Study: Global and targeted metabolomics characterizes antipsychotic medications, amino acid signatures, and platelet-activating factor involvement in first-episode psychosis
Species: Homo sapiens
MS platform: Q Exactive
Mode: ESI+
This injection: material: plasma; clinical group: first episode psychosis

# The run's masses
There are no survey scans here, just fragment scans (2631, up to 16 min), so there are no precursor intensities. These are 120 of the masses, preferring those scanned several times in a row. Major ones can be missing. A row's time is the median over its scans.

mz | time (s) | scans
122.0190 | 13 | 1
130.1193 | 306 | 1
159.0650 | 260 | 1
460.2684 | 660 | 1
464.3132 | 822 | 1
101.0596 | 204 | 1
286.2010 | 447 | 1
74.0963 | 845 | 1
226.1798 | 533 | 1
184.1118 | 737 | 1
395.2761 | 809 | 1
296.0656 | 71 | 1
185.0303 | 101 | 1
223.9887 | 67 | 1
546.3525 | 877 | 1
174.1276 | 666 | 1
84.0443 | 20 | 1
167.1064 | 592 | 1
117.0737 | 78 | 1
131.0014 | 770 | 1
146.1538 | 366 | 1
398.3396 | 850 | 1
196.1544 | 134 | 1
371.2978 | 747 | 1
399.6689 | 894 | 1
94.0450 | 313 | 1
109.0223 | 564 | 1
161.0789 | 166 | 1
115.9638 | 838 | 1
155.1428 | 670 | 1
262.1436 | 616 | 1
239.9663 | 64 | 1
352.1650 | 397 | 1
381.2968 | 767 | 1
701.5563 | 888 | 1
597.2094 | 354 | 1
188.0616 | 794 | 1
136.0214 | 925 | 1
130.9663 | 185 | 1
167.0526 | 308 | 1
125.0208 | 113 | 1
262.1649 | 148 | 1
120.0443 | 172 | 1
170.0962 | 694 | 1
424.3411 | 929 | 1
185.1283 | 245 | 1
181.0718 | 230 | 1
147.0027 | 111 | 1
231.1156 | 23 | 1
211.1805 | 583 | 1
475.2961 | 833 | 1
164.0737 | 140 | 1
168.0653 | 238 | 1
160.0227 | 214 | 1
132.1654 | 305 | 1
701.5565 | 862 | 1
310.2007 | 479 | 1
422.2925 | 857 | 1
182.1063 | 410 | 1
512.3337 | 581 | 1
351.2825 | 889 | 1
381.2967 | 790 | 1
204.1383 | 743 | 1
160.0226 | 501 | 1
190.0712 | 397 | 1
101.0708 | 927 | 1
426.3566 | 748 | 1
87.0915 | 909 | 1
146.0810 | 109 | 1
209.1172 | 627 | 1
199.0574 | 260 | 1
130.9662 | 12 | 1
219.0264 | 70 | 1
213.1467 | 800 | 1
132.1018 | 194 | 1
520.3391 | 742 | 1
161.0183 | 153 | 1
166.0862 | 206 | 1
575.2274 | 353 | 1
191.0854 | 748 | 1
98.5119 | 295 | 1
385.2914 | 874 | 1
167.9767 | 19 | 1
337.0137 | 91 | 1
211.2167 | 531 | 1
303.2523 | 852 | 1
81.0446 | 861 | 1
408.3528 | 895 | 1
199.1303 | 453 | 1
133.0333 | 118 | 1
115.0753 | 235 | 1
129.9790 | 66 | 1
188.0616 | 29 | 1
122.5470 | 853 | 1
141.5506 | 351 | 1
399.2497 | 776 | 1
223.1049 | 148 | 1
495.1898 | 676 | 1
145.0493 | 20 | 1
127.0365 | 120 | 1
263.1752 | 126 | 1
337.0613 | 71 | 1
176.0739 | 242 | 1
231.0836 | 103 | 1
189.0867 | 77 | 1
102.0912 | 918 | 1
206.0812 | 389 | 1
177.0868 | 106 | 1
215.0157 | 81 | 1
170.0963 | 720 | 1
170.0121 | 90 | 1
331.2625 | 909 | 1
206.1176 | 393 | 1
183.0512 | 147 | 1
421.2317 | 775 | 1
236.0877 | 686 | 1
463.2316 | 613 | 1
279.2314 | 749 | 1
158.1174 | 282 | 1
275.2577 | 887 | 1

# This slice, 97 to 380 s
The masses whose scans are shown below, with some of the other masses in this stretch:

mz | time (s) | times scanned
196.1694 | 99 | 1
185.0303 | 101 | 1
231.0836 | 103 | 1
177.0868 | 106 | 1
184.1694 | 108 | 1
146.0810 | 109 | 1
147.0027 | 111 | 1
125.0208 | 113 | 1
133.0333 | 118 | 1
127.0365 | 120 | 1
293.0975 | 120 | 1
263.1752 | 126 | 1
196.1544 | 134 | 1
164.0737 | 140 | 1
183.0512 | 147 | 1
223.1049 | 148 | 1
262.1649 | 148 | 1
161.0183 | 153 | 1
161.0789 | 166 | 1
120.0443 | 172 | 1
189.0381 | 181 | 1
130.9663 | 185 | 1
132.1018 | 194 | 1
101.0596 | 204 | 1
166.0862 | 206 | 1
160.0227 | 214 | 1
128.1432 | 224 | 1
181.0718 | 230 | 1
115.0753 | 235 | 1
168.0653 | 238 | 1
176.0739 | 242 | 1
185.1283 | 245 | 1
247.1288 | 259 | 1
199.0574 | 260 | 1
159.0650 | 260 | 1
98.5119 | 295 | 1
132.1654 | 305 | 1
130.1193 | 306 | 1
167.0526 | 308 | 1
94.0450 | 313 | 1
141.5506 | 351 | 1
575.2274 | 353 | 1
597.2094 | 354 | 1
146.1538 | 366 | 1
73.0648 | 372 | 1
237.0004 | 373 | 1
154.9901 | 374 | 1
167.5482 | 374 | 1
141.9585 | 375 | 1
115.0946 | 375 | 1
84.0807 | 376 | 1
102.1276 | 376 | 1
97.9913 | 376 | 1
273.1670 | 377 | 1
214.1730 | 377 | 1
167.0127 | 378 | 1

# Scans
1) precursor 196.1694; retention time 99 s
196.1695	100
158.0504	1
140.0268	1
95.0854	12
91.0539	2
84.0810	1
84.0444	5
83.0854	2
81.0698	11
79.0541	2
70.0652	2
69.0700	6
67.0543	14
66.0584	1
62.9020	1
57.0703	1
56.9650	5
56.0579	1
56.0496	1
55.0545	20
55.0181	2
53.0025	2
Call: Ion C12H22NO+, likely [M+H]+ of C12H21NO; structure open. Estimated probability 0.74.
Structure candidates for C12H21NO [M+H]+, most likely first:
5-[(E)-oct-1-enyl]pyrrolidin-2-one, CCCCCCC=CC1CCC(=O)N1 (16%)
other (84%)

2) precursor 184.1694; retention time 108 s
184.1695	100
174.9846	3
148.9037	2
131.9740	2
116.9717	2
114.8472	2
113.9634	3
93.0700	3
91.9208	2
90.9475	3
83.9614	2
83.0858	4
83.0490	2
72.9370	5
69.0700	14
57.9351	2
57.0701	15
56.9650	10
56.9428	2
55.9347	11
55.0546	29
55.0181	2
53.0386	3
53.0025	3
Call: Composition C11H22NO+; not identified further. Estimated probability 0.98.

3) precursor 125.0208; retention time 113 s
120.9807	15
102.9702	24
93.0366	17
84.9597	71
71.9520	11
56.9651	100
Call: Likely inorganic or metal-containing ion. Estimated probability 0.80.

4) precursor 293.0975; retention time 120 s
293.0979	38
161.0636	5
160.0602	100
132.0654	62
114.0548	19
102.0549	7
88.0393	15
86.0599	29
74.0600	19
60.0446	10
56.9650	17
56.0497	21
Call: Level 2: EDTA | C10H16N2O8 | [M+H]+ | O=C(O)CN(CCN(CC(=O)O)CC(=O)O)CC(=O)O

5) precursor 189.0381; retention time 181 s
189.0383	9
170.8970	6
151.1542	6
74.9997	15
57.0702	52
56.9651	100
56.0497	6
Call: Composition C6H6N4NaO2+; not identified further. This ion alone may not settle the call. Some main peaks are unassigned, so the spectrum may be mixed.

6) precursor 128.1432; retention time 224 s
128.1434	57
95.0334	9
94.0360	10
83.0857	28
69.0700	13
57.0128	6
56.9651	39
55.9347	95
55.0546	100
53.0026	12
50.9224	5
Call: Precursor loses C2H7N to 83.0857, C3H9N to 69.0700. Tentative composition C8H18N+. This spectrum alone may not be enough to confirm it.

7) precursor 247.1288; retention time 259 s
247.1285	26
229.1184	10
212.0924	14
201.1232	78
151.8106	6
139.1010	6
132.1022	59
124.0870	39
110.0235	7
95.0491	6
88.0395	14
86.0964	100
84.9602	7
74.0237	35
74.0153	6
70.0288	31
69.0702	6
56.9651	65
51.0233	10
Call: Ion C10H19N2O5+, likely [M+H]+ of C10H18N2O5; structure open. Estimated probability 0.94.
Structure candidates for C10H18N2O5 [M+H]+, most likely first:
beta-Aspartylleucine, CC(C)CC(NC(=O)CC(N)C(=O)O)C(=O)O (43%)
Asp-Ile, CCC(C)C(NC(=O)C(N)CC(=O)O)C(=O)O (3%)
other (54%)

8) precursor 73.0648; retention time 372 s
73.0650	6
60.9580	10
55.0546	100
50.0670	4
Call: Precursor loses H2O to 55.0546. Ion C4H9O+, likely [M+H]+ of C4H8O; structure open. Estimated probability 0.77.
Structure candidates for C4H8O [M+H]+, most likely first:
2-methylpropanal, CC(C)C=O (35%)
Butanone, CCC(C)=O (17%)
Butanal, CCCC=O (11%)
other (37%)

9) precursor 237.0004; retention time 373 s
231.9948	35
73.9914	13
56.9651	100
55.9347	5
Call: Likely calcium adduct ion: CaC8H9N2O2S+. Estimated probability 0.56.

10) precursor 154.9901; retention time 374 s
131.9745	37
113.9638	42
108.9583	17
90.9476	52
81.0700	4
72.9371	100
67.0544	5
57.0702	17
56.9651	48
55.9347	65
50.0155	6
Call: Likely inorganic or metal-containing ion. Estimated probability 0.80.

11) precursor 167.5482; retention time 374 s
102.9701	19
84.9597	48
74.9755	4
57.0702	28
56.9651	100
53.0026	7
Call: Likely inorganic or metal-containing ion. Estimated probability 0.80.

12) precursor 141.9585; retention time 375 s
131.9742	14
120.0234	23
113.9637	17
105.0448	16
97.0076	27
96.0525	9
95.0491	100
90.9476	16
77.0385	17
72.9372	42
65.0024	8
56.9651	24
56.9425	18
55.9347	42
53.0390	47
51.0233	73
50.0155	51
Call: Likely iron adduct ion: FeC3H4NO2+. Estimated probability 0.97.

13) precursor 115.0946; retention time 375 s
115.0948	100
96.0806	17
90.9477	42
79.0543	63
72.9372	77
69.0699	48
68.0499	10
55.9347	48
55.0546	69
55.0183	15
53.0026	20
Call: Composition C6H12NO+; not identified further. The selected precursor is its M+1 isotope peak. Estimated probability 0.97.

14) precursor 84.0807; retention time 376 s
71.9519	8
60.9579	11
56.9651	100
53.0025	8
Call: Composition C5H10N+; not identified further. A better scan would help confirm this. Some main peaks are unassigned, so the spectrum may be mixed.

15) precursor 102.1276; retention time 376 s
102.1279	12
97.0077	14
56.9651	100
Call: Tentative composition C6H16N+. Some main peaks are unassigned, so the spectrum may be mixed.

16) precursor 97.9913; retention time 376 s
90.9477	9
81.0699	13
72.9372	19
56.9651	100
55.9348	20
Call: Likely inorganic or metal-containing ion. Estimated probability 0.80.

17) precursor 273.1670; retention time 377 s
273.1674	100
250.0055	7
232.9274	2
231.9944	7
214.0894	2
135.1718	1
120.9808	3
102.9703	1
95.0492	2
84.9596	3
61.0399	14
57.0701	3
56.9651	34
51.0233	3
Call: Composition C12H26NaO5+; not identified further. This ion alone may not settle the call.

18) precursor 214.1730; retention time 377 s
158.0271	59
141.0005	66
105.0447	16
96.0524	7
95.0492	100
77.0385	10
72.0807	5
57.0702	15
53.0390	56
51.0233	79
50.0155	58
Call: No annotation.

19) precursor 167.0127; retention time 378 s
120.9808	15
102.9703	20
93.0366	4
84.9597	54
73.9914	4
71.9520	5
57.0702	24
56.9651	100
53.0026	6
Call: Likely inorganic or metal-containing ion. Estimated probability 0.80.

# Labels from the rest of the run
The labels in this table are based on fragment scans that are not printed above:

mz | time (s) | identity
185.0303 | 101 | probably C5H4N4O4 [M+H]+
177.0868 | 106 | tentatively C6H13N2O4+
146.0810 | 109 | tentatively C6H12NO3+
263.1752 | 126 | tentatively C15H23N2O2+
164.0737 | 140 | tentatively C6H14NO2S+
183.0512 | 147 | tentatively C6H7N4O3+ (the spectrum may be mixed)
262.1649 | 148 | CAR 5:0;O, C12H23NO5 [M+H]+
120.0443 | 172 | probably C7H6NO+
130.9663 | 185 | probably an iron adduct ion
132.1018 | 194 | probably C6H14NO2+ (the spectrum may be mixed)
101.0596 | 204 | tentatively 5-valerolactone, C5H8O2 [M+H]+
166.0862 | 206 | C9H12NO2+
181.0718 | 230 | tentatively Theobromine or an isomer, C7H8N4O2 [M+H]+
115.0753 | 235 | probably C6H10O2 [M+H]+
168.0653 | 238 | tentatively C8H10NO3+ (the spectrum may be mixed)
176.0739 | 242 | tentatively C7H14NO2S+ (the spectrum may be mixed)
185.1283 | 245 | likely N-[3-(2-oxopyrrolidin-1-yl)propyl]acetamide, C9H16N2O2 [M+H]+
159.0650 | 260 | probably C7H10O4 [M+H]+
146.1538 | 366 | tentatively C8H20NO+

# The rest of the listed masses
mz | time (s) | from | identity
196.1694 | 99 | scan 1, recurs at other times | probably C12H21NO [M+H]+ (perhaps background, or a peak's tail)
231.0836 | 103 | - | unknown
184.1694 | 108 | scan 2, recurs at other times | C11H22NO+ (perhaps background, or a peak's tail)
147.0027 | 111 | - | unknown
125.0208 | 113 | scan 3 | probably an inorganic or metal-containing ion
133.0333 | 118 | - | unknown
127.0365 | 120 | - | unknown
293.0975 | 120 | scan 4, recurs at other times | putatively EDTA, C10H16N2O8 [M+H]+, usually a lab contaminant (perhaps background, or a peak's tail)
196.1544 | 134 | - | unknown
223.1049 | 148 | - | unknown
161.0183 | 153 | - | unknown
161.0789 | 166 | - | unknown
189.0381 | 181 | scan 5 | probably C6H6N4NaO2+ (the spectrum may be mixed)
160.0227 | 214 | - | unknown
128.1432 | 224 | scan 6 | tentatively C8H18N+
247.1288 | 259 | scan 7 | probably C10H18N2O5 [M+H]+
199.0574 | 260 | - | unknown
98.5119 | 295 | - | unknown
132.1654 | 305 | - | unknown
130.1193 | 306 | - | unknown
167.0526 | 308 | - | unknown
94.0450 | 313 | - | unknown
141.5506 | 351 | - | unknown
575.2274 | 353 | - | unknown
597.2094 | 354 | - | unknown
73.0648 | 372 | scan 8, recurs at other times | probably C4H8O [M+H]+ (perhaps background, or a peak's tail)
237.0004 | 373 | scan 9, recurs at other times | probably a calcium adduct ion (perhaps background, or a peak's tail)
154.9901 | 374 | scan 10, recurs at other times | probably an inorganic or metal-containing ion (perhaps background, or a peak's tail)
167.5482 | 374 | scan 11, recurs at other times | probably an inorganic or metal-containing ion (perhaps background, or a peak's tail)
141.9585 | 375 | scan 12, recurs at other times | probably an iron adduct ion (perhaps background, or a peak's tail)
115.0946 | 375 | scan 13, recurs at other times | perhaps an isotope peak of C6H12NO+ (perhaps background, or a peak's tail)
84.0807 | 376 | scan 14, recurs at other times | probably C5H10N+ (the spectrum may be mixed) (perhaps background, or a peak's tail)
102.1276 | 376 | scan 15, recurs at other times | tentatively C6H16N+ (the spectrum may be mixed) (perhaps background, or a peak's tail)
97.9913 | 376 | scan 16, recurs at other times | probably an inorganic or metal-containing ion (perhaps background, or a peak's tail)
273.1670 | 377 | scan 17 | probably C12H26NaO5+
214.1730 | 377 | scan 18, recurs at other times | unknown (perhaps background, or a peak's tail)
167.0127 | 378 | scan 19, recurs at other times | probably an inorganic or metal-containing ion (perhaps background, or a peak's tail)